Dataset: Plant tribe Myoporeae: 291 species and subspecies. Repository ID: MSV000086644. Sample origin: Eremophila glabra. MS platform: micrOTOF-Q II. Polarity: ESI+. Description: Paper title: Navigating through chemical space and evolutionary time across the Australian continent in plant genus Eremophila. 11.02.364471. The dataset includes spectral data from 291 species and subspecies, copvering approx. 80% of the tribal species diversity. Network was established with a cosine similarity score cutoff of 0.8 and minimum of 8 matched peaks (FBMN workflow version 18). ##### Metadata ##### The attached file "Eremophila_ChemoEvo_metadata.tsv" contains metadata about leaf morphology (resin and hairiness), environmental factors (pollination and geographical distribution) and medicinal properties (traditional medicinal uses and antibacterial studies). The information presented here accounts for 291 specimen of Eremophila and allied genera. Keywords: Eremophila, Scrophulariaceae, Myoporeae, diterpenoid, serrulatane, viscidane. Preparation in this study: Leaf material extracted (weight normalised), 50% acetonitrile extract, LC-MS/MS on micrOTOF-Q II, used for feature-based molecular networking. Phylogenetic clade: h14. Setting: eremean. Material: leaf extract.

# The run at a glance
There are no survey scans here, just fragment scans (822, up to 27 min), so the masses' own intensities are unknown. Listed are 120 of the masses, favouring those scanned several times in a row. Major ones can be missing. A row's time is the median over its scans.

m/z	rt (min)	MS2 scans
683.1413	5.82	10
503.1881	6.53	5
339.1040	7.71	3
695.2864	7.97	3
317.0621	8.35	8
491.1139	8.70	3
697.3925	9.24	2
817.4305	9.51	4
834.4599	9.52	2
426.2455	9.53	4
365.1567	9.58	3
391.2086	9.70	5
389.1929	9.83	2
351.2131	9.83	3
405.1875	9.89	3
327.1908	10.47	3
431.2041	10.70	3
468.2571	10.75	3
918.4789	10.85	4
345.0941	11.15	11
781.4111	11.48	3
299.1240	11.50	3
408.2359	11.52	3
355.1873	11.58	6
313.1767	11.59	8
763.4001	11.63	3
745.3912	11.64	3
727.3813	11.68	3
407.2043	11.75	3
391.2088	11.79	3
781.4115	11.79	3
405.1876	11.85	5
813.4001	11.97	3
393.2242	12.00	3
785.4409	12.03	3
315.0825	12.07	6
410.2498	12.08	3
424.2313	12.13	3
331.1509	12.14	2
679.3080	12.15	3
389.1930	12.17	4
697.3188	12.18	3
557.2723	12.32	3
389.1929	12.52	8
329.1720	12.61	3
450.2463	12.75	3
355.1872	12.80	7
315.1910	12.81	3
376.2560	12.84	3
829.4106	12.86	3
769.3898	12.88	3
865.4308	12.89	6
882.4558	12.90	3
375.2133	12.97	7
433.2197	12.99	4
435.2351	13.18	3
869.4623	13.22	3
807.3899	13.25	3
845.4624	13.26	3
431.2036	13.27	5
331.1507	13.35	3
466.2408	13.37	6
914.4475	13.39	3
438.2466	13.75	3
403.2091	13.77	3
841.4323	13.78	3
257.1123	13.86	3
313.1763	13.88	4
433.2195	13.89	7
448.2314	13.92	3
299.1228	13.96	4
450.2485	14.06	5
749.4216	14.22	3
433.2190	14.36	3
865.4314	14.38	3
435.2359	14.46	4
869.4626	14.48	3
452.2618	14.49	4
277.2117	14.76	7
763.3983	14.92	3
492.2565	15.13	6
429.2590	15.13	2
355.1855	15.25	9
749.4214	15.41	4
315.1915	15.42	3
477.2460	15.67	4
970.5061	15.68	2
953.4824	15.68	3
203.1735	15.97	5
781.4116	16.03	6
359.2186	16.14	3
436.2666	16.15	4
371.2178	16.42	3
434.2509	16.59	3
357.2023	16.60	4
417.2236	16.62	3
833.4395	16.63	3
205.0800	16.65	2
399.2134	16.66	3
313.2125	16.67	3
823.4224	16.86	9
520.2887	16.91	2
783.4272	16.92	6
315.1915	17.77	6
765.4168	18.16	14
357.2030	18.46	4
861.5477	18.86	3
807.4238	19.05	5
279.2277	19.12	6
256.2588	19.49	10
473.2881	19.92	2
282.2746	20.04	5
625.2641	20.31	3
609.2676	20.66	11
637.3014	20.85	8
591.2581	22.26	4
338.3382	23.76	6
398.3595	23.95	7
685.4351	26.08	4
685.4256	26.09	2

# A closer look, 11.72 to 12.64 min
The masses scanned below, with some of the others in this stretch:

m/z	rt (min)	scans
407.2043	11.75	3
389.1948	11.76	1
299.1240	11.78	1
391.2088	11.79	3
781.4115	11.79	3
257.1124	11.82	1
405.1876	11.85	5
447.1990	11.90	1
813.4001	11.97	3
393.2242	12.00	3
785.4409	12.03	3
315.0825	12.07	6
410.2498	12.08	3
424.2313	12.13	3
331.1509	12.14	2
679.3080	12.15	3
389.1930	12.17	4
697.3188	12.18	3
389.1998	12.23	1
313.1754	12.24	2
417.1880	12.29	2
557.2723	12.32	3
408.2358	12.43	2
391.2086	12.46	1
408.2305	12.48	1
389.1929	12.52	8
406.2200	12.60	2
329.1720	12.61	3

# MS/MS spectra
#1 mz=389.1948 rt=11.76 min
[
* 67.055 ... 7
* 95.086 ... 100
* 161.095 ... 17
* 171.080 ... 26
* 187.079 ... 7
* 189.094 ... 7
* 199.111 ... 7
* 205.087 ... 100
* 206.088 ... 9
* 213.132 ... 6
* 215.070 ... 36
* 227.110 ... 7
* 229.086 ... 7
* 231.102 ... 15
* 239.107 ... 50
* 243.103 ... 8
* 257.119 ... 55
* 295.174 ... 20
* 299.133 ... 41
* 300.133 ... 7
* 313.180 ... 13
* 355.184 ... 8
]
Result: Ion formula probably C22H29O6+. (p = 0.58).
Peak assignments:
  m/z 67.055 C5H7+
  m/z 95.086 C7H11+
  m/z 161.095 C11H13O+
  m/z 171.080 C12H11O+
  m/z 199.111 C14H15O+
  m/z 205.087 C12H13O3+
  m/z 215.070 C13H11O3+
  m/z 229.086 C14H13O3+
  m/z 231.102 C14H15O3+
  m/z 239.107 C16H15O2+
  m/z 243.103 C15H15O3+
  m/z 257.119 C16H17O3+
  m/z 313.180 C20H25O3+ loss of C2H4O3

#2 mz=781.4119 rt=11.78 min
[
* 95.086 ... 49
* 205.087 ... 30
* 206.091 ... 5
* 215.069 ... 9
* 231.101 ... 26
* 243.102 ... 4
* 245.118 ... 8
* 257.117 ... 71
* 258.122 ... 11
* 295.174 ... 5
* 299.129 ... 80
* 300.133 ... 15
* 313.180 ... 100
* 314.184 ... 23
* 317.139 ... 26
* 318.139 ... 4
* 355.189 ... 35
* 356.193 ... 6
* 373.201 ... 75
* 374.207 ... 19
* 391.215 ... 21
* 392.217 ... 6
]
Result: Ion formula probably C44H61O12+. (p = 0.82).
Peak assignments:
  m/z 95.086 C7H11+
  m/z 205.087 C12H13O3+
  m/z 215.069 C13H11O3+
  m/z 231.101 C14H15O3+
  m/z 243.102 C15H15O3+
  m/z 245.118 C15H17O3+
  m/z 257.117 C16H17O3+
  m/z 295.174 C13H27O7+
  m/z 299.129 C18H19O4+
  m/z 313.180 C20H25O3+
  m/z 317.139 C18H21O5+
  m/z 355.189 C22H27O4+
  m/z 373.201 C22H29O5+
  m/z 391.215 C22H31O6+

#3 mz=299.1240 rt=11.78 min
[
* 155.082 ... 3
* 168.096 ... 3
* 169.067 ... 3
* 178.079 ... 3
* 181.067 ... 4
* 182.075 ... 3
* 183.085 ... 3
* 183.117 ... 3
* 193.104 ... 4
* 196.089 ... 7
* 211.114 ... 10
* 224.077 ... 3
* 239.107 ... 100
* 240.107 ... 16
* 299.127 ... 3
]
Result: Ion formula probably C18H19O4+. (p = 0.56).
Peak assignments:
  m/z 181.067 C13H9O+
  m/z 211.114 C15H15O+ loss of C3H4O3
  m/z 239.107 C16H15O2+ loss of C2H4O2
  m/z 299.127 C18H19O4+ (precursor)

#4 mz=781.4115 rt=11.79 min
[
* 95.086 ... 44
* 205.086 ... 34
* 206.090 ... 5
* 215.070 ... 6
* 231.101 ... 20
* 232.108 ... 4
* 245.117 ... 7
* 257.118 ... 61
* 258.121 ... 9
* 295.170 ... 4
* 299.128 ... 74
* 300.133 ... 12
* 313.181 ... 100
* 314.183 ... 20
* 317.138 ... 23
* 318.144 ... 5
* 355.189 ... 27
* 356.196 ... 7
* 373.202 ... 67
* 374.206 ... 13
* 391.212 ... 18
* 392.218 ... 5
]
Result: Ion formula probably C44H61O12+. (p = 0.82).
Peak assignments:
  m/z 95.086 C7H11+
  m/z 205.086 C12H13O3+
  m/z 215.070 C13H11O3+
  m/z 231.101 C14H15O3+
  m/z 245.117 C15H17O3+
  m/z 257.118 C16H17O3+
  m/z 299.128 C18H19O4+
  m/z 313.181 C20H25O3+
  m/z 317.138 C18H21O5+
  m/z 355.189 C22H27O4+
  m/z 391.212 C22H31O6+

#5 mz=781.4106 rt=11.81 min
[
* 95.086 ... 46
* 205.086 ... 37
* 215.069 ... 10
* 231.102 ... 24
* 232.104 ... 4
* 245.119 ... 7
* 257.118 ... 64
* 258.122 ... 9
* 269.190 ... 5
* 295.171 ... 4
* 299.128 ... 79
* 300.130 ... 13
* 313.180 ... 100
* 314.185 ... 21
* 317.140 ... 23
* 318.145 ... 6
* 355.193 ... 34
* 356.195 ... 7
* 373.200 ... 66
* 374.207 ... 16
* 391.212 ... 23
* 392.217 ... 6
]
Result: Ion formula probably C44H61O12+. (p = 0.82).
Peak assignments:
  m/z 95.086 C7H11+
  m/z 205.086 C12H13O3+
  m/z 215.069 C13H11O3+
  m/z 231.102 C14H15O3+
  m/z 245.119 C15H17O3+
  m/z 257.118 C16H17O3+
  m/z 269.190 C19H25O+
  m/z 299.128 C18H19O4+
  m/z 313.180 C20H25O3+
  m/z 317.140 C18H21O5+
  m/z 373.200 C22H29O5+
  m/z 391.212 C22H31O6+

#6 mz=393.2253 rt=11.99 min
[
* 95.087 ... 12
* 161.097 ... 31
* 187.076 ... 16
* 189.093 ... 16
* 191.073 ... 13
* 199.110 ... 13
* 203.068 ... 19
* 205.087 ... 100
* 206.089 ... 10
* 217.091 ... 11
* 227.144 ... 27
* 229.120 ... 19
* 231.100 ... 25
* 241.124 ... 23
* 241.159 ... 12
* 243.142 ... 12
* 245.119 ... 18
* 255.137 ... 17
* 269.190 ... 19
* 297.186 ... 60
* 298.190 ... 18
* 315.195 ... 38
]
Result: Likely formula C22H32O6 ([M+H]+, ion C22H33O6+). (p = 0.95). Likely class: Prenol lipids.
Peak assignments:
  m/z 95.087 C7H11+
  m/z 161.097 C11H13O+
  m/z 187.076 C12H11O2+
  m/z 189.093 C12H13O2+
  m/z 199.110 C14H15O+
  m/z 205.087 C12H13O3+
  m/z 227.144 C16H19O+
  m/z 229.120 C15H17O2+
  m/z 231.100 C14H15O3+
  m/z 241.159 C17H21O+
  m/z 245.119 C15H17O3+
  m/z 269.190 C19H25O+
  m/z 297.186 C20H25O2+
  m/z 315.195 C20H27O3+ loss of C2H6O3

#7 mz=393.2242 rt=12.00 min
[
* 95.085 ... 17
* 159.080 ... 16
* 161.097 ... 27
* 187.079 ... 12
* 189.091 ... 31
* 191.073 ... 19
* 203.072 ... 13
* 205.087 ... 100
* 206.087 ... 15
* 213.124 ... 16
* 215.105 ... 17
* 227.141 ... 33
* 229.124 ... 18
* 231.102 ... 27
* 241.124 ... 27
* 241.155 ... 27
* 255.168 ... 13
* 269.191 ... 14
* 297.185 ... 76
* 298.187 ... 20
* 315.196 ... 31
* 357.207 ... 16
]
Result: Likely formula C22H32O6 ([M+H]+, ion C22H33O6+). (p = 0.94).
Peak assignments:
  m/z 95.085 C7H11+
  m/z 159.080 C11H11O+
  m/z 161.097 C11H13O+
  m/z 189.091 C12H13O2+
  m/z 203.072 C12H11O3+
  m/z 205.087 C12H13O3+
  m/z 215.105 C14H15O2+
  m/z 227.141 C16H19O+
  m/z 229.124 C15H17O2+
  m/z 231.102 C14H15O3+
  m/z 269.191 C19H25O+
  m/z 297.185 C20H25O2+
  m/z 315.196 C20H27O3+ loss of C2H6O3
  m/z 357.207 C22H29O4+ loss of 2 H2O

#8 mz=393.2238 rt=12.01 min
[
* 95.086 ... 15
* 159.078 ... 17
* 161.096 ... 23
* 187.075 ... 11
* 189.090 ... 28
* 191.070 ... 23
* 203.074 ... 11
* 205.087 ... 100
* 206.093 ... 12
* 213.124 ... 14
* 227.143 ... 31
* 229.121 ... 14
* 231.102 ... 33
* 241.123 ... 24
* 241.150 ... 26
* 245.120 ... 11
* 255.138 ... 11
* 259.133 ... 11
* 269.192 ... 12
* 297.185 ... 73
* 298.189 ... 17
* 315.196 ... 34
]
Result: Likely formula C22H32O6 ([M+H]+, ion C22H33O6+). (p = 0.95). Likely class: Prenol lipids.
Peak assignments:
  m/z 95.086 C7H11+
  m/z 161.096 C11H13O+
  m/z 187.075 C12H11O2+
  m/z 189.090 C12H13O2+
  m/z 191.070 C11H11O3+
  m/z 205.087 C12H13O3+
  m/z 227.143 C16H19O+
  m/z 229.121 C15H17O2+
  m/z 231.102 C14H15O3+
  m/z 245.120 C15H17O3+
  m/z 259.133 C16H19O3+
  m/z 269.192 C19H25O+
  m/z 297.185 C20H25O2+
  m/z 315.196 C20H27O3+ loss of C2H6O3

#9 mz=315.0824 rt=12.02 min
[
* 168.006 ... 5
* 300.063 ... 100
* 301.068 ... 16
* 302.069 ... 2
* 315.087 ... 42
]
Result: Pectolinarigenin, COc1ccc(-c2cc(=O)c3c(O)c(OC)c(O)cc3o2)cc1 or a close isomer (C17H14O6, [M+H]+). (p = 0.94). Likely class: Flavonoids.
Candidates for C17H14O6 [M+H]+, with the chance of each:
  0.40 Pectolinarigenin, COc1ccc(-c2cc(=O)c3c(O)c(OC)c(O)cc3o2)cc1
  0.07 ladanein, COc1ccc(-c2cc(=O)c3c(O)c(O)c(OC)cc3o2)cc1
  0.53 not listed

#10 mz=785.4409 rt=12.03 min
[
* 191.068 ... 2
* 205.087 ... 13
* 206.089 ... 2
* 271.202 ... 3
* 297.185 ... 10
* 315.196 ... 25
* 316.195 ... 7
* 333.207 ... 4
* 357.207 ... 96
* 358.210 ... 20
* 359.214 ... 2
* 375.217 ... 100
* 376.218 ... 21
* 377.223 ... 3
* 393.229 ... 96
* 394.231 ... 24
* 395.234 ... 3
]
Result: Appears at about the same time as scan 6, and together they fit one molecule, C22H32O6, as [M+H]+ there and [2M+H]+ here. So this ion is probably C44H65O12+.
Peak assignments:
  m/z 205.087 C12H13O3+
  m/z 297.185 C20H25O2+
  m/z 315.196 C20H27O3+
  m/z 333.207 C20H29O4+
  m/z 357.207 C22H29O4+
  m/z 375.217 C22H31O5+
  m/z 393.229 C22H33O6+

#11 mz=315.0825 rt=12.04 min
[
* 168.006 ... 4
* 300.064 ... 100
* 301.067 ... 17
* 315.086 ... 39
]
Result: Pectolinarigenin, COc1ccc(-c2cc(=O)c3c(O)c(OC)c(O)cc3o2)cc1 or a close isomer (C17H14O6, [M+H]+). (p = 0.95). Likely class: Flavonoids.
Candidates for C17H14O6 [M+H]+, with the chance of each:
  0.40 Pectolinarigenin, COc1ccc(-c2cc(=O)c3c(O)c(OC)c(O)cc3o2)cc1
  0.07 ladanein, COc1ccc(-c2cc(=O)c3c(O)c(O)c(OC)cc3o2)cc1
  0.53 not listed

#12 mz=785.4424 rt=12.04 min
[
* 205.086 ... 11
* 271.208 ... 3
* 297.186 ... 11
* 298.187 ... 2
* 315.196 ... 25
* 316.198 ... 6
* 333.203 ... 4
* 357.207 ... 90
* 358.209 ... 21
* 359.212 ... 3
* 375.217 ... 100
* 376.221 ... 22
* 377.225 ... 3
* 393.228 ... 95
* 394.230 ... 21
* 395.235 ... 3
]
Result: Appears at about the same time as scan 6, and together they fit one molecule, C22H32O6, as [M+H]+ there and [2M+H]+ here. That would make the ion C44H65O12+.
Peak assignments:
  m/z 205.086 C12H13O3+
  m/z 297.186 C20H25O2+
  m/z 315.196 C20H27O3+
  m/z 357.207 C22H29O4+
  m/z 375.217 C22H31O5+
  m/z 393.228 C22H33O6+

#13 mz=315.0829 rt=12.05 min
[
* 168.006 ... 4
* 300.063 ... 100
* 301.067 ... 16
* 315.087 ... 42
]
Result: [M+H]+ of C17H14O6; probably Pectolinarigenin, COc1ccc(-c2cc(=O)c3c(O)c(OC)c(O)cc3o2)cc1 or a near isomer. (p = 0.87). Likely class: Flavonoids. This scan alone may not settle the call.
Candidates for C17H14O6 [M+H]+, with the chance of each:
  0.43 Pectolinarigenin, COc1ccc(-c2cc(=O)c3c(O)c(OC)c(O)cc3o2)cc1
  0.06 ladanein, COc1ccc(-c2cc(=O)c3c(O)c(O)c(OC)cc3o2)cc1
  0.51 not listed

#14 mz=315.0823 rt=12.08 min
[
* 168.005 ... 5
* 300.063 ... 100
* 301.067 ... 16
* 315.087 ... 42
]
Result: Pectolinarigenin, COc1ccc(-c2cc(=O)c3c(O)c(OC)c(O)cc3o2)cc1 or a close isomer (C17H14O6, [M+H]+). (p = 0.95). Likely class: Flavonoids.
Candidates for C17H14O6 [M+H]+, with the chance of each:
  0.40 Pectolinarigenin, COc1ccc(-c2cc(=O)c3c(O)c(OC)c(O)cc3o2)cc1
  0.07 ladanein, COc1ccc(-c2cc(=O)c3c(O)c(O)c(OC)cc3o2)cc1
  0.53 not listed

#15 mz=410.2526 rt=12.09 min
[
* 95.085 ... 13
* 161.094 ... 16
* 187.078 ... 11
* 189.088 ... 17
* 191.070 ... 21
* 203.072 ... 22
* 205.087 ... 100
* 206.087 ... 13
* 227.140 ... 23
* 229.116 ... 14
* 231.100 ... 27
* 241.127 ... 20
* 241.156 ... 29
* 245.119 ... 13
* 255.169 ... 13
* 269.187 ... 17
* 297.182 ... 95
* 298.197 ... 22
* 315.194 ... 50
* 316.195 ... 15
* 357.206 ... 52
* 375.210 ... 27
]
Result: Appears at about the same time as scan 6, and together they fit one molecule, C22H32O6, as [M+H]+ there and [M+NH4]+ here. So this ion is probably C22H36NO6+.
Peak assignments:
  m/z 95.085 C7H11+
  m/z 161.094 C11H13O+
  m/z 191.070 C11H11O3+
  m/z 205.087 C12H13O3+
  m/z 269.187 C19H25O+
  m/z 297.182 C20H25O2+
  m/z 315.194 C20H27O3+
  m/z 357.206 C22H29O4+ loss of 2 H2O + NH3

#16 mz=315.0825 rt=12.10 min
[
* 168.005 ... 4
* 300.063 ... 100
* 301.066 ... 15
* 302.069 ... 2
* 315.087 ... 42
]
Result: Pectolinarigenin, COc1ccc(-c2cc(=O)c3c(O)c(OC)c(O)cc3o2)cc1 or a close isomer (C17H14O6, [M+H]+). (p = 0.95). Likely class: Flavonoids.
Candidates for C17H14O6 [M+H]+, with the chance of each:
  0.40 Pectolinarigenin, COc1ccc(-c2cc(=O)c3c(O)c(OC)c(O)cc3o2)cc1
  0.07 ladanein, COc1ccc(-c2cc(=O)c3c(O)c(O)c(OC)cc3o2)cc1
  0.53 not listed

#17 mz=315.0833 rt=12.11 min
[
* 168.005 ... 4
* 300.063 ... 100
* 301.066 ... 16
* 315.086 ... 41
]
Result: Pectolinarigenin, COc1ccc(-c2cc(=O)c3c(O)c(OC)c(O)cc3o2)cc1 or a close isomer (C17H14O6, [M+H]+). (p = 0.95). Likely class: Flavonoids.
Candidates for C17H14O6 [M+H]+, with the chance of each:
  0.40 Pectolinarigenin, COc1ccc(-c2cc(=O)c3c(O)c(OC)c(O)cc3o2)cc1
  0.07 ladanein, COc1ccc(-c2cc(=O)c3c(O)c(O)c(OC)cc3o2)cc1
  0.53 not listed

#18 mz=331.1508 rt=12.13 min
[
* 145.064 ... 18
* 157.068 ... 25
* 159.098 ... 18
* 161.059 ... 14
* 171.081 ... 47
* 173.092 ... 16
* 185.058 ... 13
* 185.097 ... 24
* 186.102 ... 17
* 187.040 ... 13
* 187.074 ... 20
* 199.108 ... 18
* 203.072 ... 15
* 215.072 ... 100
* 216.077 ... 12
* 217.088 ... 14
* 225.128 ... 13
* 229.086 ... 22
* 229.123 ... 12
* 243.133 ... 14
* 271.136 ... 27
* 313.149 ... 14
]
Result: Ion formula probably C19H23O5+. (p = 0.60).
Peak assignments:
  m/z 145.064 C10H9O+
  m/z 161.059 C10H9O2+
  m/z 171.081 C12H11O+
  m/z 185.058 C12H9O2+
  m/z 185.097 C13H13O+
  m/z 187.040 C11H7O3+
  m/z 187.074 C12H11O2+
  m/z 203.072 C12H11O3+
  m/z 215.072 C13H11O3+
  m/z 225.128 C16H17O+
  m/z 229.086 C14H13O3+
  m/z 229.123 C15H17O2+
  m/z 271.136 C17H19O3+ loss of C2H4O2

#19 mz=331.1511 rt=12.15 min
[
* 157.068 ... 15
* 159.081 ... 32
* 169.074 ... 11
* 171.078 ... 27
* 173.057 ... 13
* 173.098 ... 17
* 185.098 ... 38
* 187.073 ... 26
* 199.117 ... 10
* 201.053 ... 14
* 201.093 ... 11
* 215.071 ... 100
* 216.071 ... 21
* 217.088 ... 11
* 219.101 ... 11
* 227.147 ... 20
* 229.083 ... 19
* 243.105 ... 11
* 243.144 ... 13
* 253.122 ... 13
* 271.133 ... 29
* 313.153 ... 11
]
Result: Ion formula probably C19H23O5+. (p = 0.63).
Candidates for C19H22O5 [M+H]+, with the chance of each:
  0.14 CCCCOC(=O)COc1cc(C)cc2oc(=O)c3c(c12)CCC3
  0.86 not listed
Peak assignments:
  m/z 159.081 C11H11O+
  m/z 171.078 C12H11O+
  m/z 173.057 C11H9O2+
  m/z 185.098 C13H13O+
  m/z 201.053 C12H9O3+
  m/z 201.093 C13H13O2+
  m/z 215.071 C13H11O3+
  m/z 217.088 C13H13O3+
  m/z 219.101 C13H15O3+
  m/z 229.083 C14H13O3+
  m/z 253.122 C17H17O2+ loss of C2H6O3
  m/z 271.133 C17H19O3+ loss of C2H4O2

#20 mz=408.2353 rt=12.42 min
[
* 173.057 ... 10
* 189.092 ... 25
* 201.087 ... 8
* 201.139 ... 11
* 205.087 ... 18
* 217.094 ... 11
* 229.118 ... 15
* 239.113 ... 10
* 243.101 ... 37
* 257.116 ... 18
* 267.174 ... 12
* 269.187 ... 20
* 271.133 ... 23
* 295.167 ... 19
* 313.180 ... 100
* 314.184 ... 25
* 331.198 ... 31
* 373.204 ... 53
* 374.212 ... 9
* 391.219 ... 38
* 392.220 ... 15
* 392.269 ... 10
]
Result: Ion formula probably C22H34NO6+. This scan alone may not settle the call. (p = 0.81).
Peak assignments:
  m/z 173.057 C11H9O2+
  m/z 189.092 C12H13O2+
  m/z 205.087 C12H13O3+
  m/z 267.174 C19H23O+
  m/z 269.187 C19H25O+
  m/z 295.167 C20H23O2+
  m/z 313.180 C20H25O3+
  m/z 373.204 C22H29O5+ loss of H2O + NH3

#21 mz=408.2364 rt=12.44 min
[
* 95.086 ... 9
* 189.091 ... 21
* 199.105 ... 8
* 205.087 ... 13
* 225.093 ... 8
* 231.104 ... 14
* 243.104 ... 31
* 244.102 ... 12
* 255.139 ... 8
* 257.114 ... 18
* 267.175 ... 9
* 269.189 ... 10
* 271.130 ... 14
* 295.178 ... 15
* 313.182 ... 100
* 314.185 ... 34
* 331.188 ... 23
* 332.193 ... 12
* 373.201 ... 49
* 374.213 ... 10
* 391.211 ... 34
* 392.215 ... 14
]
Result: Likely formula C22H30O6 ([M+NH4]+, ion C22H34NO6+). (p = 0.70).
Peak assignments:
  m/z 95.086 C7H11+
  m/z 189.091 C12H13O2+
  m/z 205.087 C12H13O3+
  m/z 231.104 C14H15O3+
  m/z 267.175 C19H23O+
  m/z 269.189 C19H25O+
  m/z 313.182 C20H25O3+
  m/z 331.188 C20H27O4+ loss of C2H7NO2
  m/z 373.201 C22H29O5+ loss of H2O + NH3
  m/z 391.211 C22H31O6+ loss of NH3

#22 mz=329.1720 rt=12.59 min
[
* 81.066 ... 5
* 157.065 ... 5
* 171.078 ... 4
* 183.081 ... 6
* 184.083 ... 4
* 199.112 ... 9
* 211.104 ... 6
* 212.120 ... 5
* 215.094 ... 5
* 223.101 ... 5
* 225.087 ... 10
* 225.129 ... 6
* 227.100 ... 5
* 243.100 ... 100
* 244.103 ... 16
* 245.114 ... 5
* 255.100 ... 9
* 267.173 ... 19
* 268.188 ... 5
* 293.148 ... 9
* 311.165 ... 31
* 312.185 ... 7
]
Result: Ion formula probably C20H25O4+. (p = 0.61).
Peak assignments:
  m/z 157.065 C11H9O+
  m/z 183.081 C13H11O+
  m/z 199.112 C14H15O+
  m/z 225.129 C16H17O+
  m/z 243.100 C15H15O3+ loss of C5H10O
  m/z 245.114 C15H17O3+ loss of C5H8O
  m/z 255.100 C16H15O3+ loss of C4H10O
  m/z 267.173 C19H23O+ loss of CH2O3
  m/z 311.165 C20H23O3+ loss of H2O

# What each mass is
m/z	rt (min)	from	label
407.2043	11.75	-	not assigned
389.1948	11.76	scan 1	tentatively C22H29O6+
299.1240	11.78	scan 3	tentatively C18H19O4+
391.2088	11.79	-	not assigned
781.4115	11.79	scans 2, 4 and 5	tentatively C44H61O12+
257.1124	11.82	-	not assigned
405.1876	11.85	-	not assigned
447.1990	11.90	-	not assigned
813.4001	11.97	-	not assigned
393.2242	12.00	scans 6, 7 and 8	probably C22H32O6 [M+H]+
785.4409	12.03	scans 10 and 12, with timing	probably [2M+H]+ of the molecule that gives 393.2242 (C22H32O6)
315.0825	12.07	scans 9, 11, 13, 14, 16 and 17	Pectolinarigenin or an isomer, C17H14O6 [M+H]+
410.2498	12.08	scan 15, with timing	probably [M+NH4]+ of the molecule that gives 393.2242 (C22H32O6)
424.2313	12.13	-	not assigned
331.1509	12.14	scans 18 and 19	tentatively C19H23O5+
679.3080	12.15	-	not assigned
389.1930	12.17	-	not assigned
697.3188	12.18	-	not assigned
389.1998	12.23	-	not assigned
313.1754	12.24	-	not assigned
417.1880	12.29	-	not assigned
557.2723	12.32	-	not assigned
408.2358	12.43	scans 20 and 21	probably C22H30O6 [M+NH4]+
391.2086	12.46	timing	probably [M+H]+ of the molecule that gives 408.2358 (C22H30O6)
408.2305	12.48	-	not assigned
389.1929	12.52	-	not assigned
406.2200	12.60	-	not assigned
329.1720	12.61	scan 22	tentatively C20H25O4+

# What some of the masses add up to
- At 12.00 min, 3 masses probably come from one molecule, C22H32O6: 393.2242 [M+H]+, 410.2498 [M+NH4]+ and 785.4409 [2M+H]+.
- At 12.43 min, 2 masses probably come from one molecule, C22H30O6: 408.2358 [M+NH4]+ and 391.2086 [M+H]+.